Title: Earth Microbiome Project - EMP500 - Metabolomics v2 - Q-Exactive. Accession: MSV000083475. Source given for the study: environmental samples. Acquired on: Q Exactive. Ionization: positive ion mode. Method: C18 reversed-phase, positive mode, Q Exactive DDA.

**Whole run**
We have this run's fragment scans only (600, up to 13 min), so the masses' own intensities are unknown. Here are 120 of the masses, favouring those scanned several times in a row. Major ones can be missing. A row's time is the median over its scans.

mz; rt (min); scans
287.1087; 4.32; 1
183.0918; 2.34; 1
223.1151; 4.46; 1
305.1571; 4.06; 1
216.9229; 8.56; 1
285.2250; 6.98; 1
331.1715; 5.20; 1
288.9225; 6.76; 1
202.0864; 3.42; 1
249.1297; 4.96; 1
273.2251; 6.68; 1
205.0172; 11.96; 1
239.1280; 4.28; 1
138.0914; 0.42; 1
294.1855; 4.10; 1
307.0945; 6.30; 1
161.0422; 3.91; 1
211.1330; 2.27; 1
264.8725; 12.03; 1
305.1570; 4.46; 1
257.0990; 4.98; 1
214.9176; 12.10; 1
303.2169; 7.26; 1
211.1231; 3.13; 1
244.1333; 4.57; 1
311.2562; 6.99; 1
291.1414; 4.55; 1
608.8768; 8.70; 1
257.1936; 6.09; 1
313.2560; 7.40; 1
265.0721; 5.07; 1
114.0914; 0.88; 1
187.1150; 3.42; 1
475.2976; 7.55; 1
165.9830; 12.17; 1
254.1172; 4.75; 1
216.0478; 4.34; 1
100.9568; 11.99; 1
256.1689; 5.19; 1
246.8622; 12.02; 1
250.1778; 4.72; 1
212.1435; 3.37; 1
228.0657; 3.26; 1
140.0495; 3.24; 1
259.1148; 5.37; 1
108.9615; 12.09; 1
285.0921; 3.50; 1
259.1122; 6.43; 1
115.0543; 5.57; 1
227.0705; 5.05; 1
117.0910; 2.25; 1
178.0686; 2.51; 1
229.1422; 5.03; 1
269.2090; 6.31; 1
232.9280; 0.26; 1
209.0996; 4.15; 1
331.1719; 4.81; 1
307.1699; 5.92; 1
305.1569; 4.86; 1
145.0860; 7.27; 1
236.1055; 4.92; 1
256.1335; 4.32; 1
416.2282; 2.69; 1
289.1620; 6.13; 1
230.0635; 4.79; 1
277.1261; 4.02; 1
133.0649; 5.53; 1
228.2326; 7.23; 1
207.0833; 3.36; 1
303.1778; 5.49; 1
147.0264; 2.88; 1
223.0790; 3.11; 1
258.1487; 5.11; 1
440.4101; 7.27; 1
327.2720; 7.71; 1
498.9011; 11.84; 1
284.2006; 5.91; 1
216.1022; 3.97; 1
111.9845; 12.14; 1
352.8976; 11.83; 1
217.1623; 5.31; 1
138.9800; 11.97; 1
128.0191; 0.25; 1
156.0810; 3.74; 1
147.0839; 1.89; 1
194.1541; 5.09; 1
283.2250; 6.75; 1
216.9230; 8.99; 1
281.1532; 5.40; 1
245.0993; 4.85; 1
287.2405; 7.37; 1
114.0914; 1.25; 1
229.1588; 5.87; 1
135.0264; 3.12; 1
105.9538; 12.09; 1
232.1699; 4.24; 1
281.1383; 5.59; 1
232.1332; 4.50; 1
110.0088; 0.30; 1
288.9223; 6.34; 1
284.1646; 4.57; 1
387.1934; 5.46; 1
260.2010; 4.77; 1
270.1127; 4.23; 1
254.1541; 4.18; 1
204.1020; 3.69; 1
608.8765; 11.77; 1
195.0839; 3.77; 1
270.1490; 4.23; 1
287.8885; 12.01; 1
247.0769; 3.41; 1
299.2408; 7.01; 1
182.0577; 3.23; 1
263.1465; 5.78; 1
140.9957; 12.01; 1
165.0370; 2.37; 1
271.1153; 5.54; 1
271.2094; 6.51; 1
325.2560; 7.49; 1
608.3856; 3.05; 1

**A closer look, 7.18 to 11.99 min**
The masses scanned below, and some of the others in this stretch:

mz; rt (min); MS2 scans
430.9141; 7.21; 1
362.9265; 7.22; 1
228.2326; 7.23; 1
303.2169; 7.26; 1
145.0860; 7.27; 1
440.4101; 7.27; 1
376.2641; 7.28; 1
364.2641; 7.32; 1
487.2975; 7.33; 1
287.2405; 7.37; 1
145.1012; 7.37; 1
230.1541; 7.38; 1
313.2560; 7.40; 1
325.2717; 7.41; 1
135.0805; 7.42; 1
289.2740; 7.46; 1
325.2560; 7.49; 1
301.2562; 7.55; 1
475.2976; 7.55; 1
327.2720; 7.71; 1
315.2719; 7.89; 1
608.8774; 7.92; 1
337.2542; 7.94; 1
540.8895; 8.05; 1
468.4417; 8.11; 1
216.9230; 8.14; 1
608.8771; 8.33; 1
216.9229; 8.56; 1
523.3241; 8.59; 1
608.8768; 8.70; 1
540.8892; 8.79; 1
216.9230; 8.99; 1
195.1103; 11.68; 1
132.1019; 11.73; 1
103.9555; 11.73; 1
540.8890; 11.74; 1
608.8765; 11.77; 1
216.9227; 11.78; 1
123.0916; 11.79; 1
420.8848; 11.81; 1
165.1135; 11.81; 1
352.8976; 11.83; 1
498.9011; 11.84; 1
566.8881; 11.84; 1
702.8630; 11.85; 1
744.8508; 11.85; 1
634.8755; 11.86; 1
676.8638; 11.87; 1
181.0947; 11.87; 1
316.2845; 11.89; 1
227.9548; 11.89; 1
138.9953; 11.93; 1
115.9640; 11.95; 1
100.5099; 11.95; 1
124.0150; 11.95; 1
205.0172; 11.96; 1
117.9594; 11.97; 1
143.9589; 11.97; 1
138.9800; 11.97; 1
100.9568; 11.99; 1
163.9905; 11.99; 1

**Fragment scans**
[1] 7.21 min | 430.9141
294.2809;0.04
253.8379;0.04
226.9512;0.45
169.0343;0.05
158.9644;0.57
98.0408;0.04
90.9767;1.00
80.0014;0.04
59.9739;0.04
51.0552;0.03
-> Reads as salt cluster ion.

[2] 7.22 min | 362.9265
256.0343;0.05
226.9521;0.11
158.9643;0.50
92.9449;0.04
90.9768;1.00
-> Reads as salt cluster ion.

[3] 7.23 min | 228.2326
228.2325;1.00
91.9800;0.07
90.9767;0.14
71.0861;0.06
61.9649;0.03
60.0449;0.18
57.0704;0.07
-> Likely formula C14H29NO ([M+H]+, ion C14H30NO+).
Ranked candidates for C14H29NO [M+H]+:
- N-dodecylacetamide, CCCCCCCCCCCCNC(C)=O (27%)
- other (73%)
Fragment ions:
- 57.0704 = C4H9+ (C10H21NO lost)
- 60.0449 = C2H6NO+ (C12H24 lost)
- 71.0861 = C5H11+ (C9H19NO lost)
- 228.2325 = C14H30NO+ (precursor)

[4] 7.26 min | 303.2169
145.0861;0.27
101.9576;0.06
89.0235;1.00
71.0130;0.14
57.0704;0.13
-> Tentatively dibutyl 2-butoxybutanedioate, CCCCOC(=O)CC(OCCCC)C(=O)OCCCC (C16H30O5, [M+H]+).
Ranked candidates for C16H30O5 [M+H]+:
- dibutyl 2-butoxybutanedioate, CCCCOC(=O)CC(OCCCC)C(=O)OCCCC (60%)
- bis(2-methylpropyl) 2-(2-methylpropoxy)butanedioate, CC(C)COC(=O)CC(OCC(C)C)C(=O)OCC(C)C (9%)
- other (31%)
Fragment ions:
- 57.0704 = C4H9+
- 71.0130 = C3H3O2+
- 89.0235 = C3H5O3+
- 145.0861 = C7H13O3+ (C9H18O2 lost)

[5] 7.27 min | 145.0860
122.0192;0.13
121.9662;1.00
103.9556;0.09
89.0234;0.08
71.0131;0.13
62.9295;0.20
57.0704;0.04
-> Best ion formula, uncertain: C7H13O3+. Some main peaks are unassigned, so the spectrum may be mixed.

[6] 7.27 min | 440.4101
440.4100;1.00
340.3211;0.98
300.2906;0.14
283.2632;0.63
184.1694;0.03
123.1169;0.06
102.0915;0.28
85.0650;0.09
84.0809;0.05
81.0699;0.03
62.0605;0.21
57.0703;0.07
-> Likely formula C27H53NO3 ([M+H]+, ion C27H54NO3+). Class: Fatty Acyls.
Ranked candidates for C27H53NO3 [M+H]+:
- CCCCCCCCCCCCCCCC(=O)OCCN1C(C)(C)CC(O)CC1(C)C (in silico) (20%)
- other (80%)
Fragment ions:
- 57.0703 = C4H9+
- 62.0605 = C2H8NO+
- 84.0809 = C5H10N+
- 85.0650 = C5H9O+
- 102.0915 = C5H12NO+
- 123.1169 = C9H15+
- 283.2632 = C18H35O2+ (C9H19NO lost)
- 300.2906 = C18H38NO2+ (C9H16O lost)
- 340.3211 = C21H42NO2+ (C6H12O lost)
- 440.4100 = C27H54NO3+ (precursor)

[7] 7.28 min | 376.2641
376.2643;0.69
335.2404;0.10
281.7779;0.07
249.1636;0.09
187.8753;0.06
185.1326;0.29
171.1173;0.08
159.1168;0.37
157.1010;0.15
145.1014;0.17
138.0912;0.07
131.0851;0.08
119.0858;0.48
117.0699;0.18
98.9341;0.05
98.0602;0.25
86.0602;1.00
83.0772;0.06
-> Best ion formula, uncertain: C26H34NO+.
Fragment ions:
- 86.0602 = C4H8NO+
- 98.0602 = C5H8NO+
- 117.0699 = C9H9+
- 119.0858 = C9H11+
- 131.0851 = C10H11+
- 138.0912 = C8H12NO+
- 145.1014 = C11H13+
- 157.1010 = C12H13+
- 159.1168 = C12H15+
- 171.1173 = C13H15+
- 185.1326 = C14H17+ (C12H17NO lost)
- 249.1636 = C19H21+ (C7H13NO lost)
- 376.2643 = C26H34NO+ (precursor)

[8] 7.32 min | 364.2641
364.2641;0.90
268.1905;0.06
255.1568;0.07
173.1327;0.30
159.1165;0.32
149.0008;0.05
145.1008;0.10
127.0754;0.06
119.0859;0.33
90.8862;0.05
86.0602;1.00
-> Composition C25H34NO+; not identified further.
Fragment ions:
- 86.0602 = C4H8NO+
- 119.0859 = C9H11+
- 145.1008 = C11H13+
- 159.1165 = C12H15+
- 173.1327 = C13H17+ (C12H17NO lost)
- 364.2641 = C25H34NO+ (precursor)

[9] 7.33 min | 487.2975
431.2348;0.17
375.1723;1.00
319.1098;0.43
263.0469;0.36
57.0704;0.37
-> Tentatively CC(C)(C)c1cc2c(c(C(C)(C)C)c1)OP(=O)(O)Oc1c(cc(C(C)(C)C)cc1C(C)(C)C)C2 (C29H43O4P, [M+H]+). Class: Organic phosphoric acids and derivatives.
Ranked candidates for C29H43O4P [M+H]+:
- CC(C)(C)c1cc2c(c(C(C)(C)C)c1)OP(=O)(O)Oc1c(cc(C(C)(C)C)cc1C(C)(C)C)C2 (53%)
- CC(C)(C)c1ccc2c(C(C)(C)C)c1Cc1c(C(C)(C)C)ccc(c1C(C)(C)C)OP(=O)(O)O2 (4%)
- COP1(=O)Oc2c(cc(C(C)(C)C)cc2C(C)(C)C)-c2cc(C(C)(C)C)cc(C(C)(C)C)c2O1 (4%)
- CC(C)(C)c1cc2c(c(C(C)(C)C)c1)Cc1c(cc(C(C)(C)C)cc1C(C)(C)C)OP(=O)(O)O2 (4%)
- other (35%)
Fragment ions:
- 57.0704 = C4H9+
- 263.0469 = C13H12O4P+
- 319.1098 = C17H20O4P+ (C12H24 lost)
- 375.1723 = C21H28O4P+ (C8H16 lost)
- 431.2348 = C25H36O4P+ (C4H8 lost)

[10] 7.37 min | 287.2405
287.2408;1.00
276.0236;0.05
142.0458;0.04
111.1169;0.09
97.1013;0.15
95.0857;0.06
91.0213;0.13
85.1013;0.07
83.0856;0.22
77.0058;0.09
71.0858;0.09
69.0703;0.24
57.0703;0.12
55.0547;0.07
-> Small ions: 111.1169 C8H15+, 97.1013 C7H13+, 85.1013 C6H13+, 83.0856 C6H11+, 71.0858 C5H11+, 69.0703 C5H9+, 57.0703 C4H9+, 55.0547 C4H7+. Tentative formulas, best first: C17H35OS+, score 0.48. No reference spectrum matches.

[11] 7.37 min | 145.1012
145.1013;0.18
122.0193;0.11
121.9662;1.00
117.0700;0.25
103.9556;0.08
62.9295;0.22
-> Composition C11H13+; not identified further. This scan alone may not settle the call. Some main peaks are unassigned, so the spectrum may be mixed.

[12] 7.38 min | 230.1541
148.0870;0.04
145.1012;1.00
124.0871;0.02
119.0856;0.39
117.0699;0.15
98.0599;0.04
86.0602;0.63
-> Composition C15H20NO+; not identified further.
Fragment ions:
- 86.0602 = C4H8NO+ (C11H12 lost)
- 117.0699 = C9H9+ (C6H11NO lost)
- 119.0856 = C9H11+ (C6H9NO lost)
- 145.1012 = C11H13+ (C4H7NO lost)

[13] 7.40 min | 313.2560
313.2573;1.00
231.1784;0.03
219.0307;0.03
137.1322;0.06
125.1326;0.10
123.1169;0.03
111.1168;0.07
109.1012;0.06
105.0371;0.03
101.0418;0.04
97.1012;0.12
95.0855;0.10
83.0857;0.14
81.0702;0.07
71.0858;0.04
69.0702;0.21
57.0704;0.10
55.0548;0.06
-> Tentative formulas, best first: C19H37OS+, score 0.51. If C19H37OS+: fragments: 231.1784 C13H27OS+, 137.1322 C10H17+, 125.1326 C9H17+, 123.1169 C9H15+, 111.1168 C8H15+, 109.1012 C8H13+, 105.0371 C4H9OS+, 101.0418 C5H9S+, 97.1012 C7H13+, 95.0855 C7H11+, 83.0857 C6H11+, 81.0702 C6H9+, 71.0858 C5H11+, 69.0702 C5H9+, 57.0704 C4H9+, 55.0548 C4H7+. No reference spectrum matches.

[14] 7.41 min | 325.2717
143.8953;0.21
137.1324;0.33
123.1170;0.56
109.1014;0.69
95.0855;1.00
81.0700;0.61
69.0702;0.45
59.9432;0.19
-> Small ions: 137.1324 C10H17+, 123.1170 C9H15+, 109.1014 C8H13+, 95.0855 C7H11+, 81.0700 C6H9+, 69.0702 C5H9+. Tentative formulas, best first: C18H38NaO3+, score 0.15. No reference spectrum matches.

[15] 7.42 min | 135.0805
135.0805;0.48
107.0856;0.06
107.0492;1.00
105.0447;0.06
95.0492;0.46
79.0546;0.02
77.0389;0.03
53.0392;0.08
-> Composition C9H11O+; not identified further. Class: Phenol ethers.
Fragment ions:
- 53.0392 = C4H5+ (C5H6O lost)
- 95.0492 = C6H7O+ (C3H4 lost)
- 107.0492 = C7H7O+ (C2H4 lost)
- 107.0856 = C8H11+ (CO lost)
- 135.0805 = C9H11O+ (precursor)

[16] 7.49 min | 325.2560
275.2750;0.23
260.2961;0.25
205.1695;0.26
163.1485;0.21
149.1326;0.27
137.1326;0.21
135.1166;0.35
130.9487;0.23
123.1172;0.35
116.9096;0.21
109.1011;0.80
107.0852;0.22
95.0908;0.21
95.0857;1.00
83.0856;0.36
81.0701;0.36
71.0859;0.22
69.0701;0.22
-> Small ions: 163.1485 C12H19+, 149.1326 C11H17+, 137.1326 C10H17+, 135.1166 C10H15+, 123.1172 C9H15+, 109.1011 C8H13+, 107.0852 C8H11+, 95.0857 C7H11+, 83.0856 C6H11+, 81.0701 C6H9+, 71.0859 C5H11+, 69.0701 C5H9+. Tentative formulas, best first: C20H37OS+, score 0.46. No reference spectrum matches.

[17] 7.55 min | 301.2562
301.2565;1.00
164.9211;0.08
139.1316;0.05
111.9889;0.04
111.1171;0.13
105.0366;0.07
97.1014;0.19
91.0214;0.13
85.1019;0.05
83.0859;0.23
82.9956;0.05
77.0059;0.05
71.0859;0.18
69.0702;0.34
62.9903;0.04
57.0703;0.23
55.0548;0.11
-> Small ions: 111.1171 C8H15+, 97.1014 C7H13+, 83.0859 C6H11+, 71.0859 C5H11+, 69.0702 C5H9+, 57.0703 C4H9+. Tentative formulas, best first: C18H37OS+, score 0.35. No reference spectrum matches.

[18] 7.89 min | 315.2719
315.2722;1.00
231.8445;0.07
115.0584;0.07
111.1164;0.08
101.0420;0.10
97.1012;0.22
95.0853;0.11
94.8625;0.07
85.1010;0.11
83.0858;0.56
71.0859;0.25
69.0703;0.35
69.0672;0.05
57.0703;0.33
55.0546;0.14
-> Small ions: 97.1012 C7H13+, 95.0853 C7H11+, 85.1010 C6H13+, 83.0858 C6H11+, 71.0859 C5H11+, 69.0703 C5H9+, 57.0703 C4H9+, 55.0546 C4H7+. Tentative formulas, best first: C19H39OS+, score 0.20. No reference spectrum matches.

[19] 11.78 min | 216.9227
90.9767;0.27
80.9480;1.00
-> Likely salt cluster ion: C2H2O4ClNa4+.

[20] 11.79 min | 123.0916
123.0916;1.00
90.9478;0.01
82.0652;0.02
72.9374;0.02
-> Composition C7H11N2+; not identified further.

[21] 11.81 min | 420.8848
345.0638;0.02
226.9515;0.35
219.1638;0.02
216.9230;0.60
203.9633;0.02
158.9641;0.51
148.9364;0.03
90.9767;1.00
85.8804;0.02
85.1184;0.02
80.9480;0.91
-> Reads as inorganic or metal-containing ion.

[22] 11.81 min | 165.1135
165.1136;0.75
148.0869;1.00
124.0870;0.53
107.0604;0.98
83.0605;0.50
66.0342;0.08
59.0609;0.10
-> Composition C8H13N4+; not identified further.
Fragment ions:
- 59.0609 = C2H7N2+ (C6H6N2 lost)
- 66.0342 = C4H4N+ (C4H9N3 lost)
- 83.0605 = C4H7N2+ (C4H6N2 lost)
- 107.0604 = C6H7N2+ (C2H6N2 lost)
- 124.0870 = C6H10N3+ (C2H3N lost)
- 148.0869 = C8H10N3+ (NH3 lost)
- 165.1136 = C8H13N4+ (precursor)

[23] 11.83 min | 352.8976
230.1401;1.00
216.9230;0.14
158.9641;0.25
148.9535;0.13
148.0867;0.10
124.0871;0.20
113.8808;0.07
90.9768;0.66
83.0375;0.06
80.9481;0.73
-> Reads as inorganic or metal-containing ion.

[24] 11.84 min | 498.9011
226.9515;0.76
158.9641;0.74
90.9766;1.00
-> Reads as salt cluster ion.

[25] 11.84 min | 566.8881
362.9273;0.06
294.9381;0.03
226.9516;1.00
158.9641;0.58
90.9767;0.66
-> Reads as salt cluster ion.

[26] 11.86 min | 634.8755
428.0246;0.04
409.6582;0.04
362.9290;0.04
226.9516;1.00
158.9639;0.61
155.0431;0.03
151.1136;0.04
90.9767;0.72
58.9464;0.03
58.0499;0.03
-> Reads as salt cluster ion.

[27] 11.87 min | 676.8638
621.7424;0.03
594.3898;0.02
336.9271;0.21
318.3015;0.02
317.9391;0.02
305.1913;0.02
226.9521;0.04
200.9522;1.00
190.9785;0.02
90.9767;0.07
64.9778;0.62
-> Reads as inorganic or metal-containing ion.

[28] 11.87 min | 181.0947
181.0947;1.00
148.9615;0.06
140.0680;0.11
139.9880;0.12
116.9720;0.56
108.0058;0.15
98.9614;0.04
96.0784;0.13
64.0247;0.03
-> Best ion formula, uncertain: C7H14N2NaO2+.

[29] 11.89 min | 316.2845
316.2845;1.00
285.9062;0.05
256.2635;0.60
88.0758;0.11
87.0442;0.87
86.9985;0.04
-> [M+H]+ of C18H37NO3; a weak lead is 2-[dodecyl(2-hydroxyethyl)amino]ethyl acetate, CCCCCCCCCCCCN(CCO)CCOC(C)=O or something close to it.
Ranked candidates for C18H37NO3 [M+H]+:
- 2-[dodecyl(2-hydroxyethyl)amino]ethyl acetate, CCCCCCCCCCCCN(CCO)CCOC(C)=O (36%)
- other (64%)
Fragment ions:
- 87.0442 = C4H7O2+
- 88.0758 = C4H10NO+
- 256.2635 = C16H34NO+ (C2H4O2 lost)
- 316.2845 = C18H38NO3+ (precursor)

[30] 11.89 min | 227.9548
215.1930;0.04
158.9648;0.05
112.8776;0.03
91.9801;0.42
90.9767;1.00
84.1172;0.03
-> Reads as inorganic or metal-containing ion. This scan alone may not settle the call.

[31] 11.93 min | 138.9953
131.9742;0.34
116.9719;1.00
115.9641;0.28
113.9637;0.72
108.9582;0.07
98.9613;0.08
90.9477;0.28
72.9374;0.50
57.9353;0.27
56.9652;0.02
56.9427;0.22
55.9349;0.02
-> Reads as inorganic or metal-containing ion.

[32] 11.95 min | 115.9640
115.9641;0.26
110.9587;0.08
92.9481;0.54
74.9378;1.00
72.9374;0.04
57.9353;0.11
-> Reads as inorganic or metal-containing ion.

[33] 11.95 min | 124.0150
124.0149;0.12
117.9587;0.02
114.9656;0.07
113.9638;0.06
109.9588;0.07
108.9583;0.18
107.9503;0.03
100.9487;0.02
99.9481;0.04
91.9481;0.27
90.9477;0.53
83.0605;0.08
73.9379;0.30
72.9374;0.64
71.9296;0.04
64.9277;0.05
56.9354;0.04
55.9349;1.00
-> Reads as inorganic or metal-containing ion. This scan alone may not settle the call.

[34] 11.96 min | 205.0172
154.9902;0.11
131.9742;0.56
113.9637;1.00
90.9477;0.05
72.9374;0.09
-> Reads as inorganic or metal-containing ion.

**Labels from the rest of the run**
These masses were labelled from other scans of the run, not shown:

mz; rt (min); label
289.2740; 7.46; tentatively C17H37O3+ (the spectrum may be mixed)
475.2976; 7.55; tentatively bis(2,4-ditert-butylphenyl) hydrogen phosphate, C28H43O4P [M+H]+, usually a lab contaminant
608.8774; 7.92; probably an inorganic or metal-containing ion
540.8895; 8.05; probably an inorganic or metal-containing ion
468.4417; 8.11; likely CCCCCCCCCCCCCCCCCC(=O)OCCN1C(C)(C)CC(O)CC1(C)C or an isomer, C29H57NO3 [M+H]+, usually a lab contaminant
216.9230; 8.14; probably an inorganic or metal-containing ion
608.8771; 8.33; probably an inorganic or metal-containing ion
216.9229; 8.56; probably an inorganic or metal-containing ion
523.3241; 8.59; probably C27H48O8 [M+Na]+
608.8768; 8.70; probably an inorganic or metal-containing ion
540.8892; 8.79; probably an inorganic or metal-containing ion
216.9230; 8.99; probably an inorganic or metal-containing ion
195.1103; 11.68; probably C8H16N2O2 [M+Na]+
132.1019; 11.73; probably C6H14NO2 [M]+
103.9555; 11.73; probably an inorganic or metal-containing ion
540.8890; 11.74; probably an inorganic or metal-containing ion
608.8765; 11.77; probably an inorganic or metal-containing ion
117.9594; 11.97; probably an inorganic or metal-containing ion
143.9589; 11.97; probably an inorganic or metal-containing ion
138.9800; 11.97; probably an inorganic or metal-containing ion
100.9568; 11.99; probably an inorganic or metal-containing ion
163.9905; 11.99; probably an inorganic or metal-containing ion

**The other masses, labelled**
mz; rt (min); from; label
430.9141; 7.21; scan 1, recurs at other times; probably a salt cluster ion (perhaps background, or a peak's tail)
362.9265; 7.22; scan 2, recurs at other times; probably a salt cluster ion (perhaps background, or a peak's tail)
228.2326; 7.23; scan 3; probably C14H29NO [M+H]+
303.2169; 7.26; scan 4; tentatively dibutyl 2-butoxybutanedioate, C16H30O5 [M+H]+, usually a lab contaminant
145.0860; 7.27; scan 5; tentatively C7H13O3+ (the spectrum may be mixed)
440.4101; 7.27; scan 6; probably C27H53NO3 [M+H]+
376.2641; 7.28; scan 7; tentatively C26H34NO+
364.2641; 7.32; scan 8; C25H34NO+
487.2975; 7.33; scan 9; tentatively CC(C)(C)c1cc2c(c(C(C)(C)C)c1)OP(=O)(O)Oc1c(cc(C(C)(C)C)cc1C(C)(C)C)C2, C29H43O4P [M+H]+, usually a lab contaminant
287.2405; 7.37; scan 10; not assigned
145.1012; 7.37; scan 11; probably C11H13+ (the spectrum may be mixed)
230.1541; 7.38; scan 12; C15H20NO+
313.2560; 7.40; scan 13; not assigned
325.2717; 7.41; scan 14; not assigned
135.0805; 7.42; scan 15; C9H11O+
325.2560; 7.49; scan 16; not assigned
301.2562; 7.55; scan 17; not assigned
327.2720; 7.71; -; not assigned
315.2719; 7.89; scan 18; not assigned
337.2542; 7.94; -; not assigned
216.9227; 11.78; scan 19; probably a salt cluster ion
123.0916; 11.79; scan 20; probably C7H11N2+
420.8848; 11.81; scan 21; probably an inorganic or metal-containing ion
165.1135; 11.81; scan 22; C8H13N4+
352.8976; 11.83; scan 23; probably an inorganic or metal-containing ion
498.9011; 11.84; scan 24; probably a salt cluster ion
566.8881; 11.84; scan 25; probably a salt cluster ion
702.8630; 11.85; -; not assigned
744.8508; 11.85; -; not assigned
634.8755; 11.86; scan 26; probably a salt cluster ion
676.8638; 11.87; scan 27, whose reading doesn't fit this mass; not assigned
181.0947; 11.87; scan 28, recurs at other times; tentatively C7H14N2NaO2+ (perhaps background, or a peak's tail)
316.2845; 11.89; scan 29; tentatively 2-[dodecyl(2-hydroxyethyl)amino]ethyl acetate or an isomer, C18H37NO3 [M+H]+, usually a lab contaminant
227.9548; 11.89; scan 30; probably an inorganic or metal-containing ion
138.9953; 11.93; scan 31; probably an inorganic or metal-containing ion
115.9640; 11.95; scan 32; probably an inorganic or metal-containing ion
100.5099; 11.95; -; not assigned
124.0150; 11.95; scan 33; probably an inorganic or metal-containing ion
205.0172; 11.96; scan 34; probably an inorganic or metal-containing ion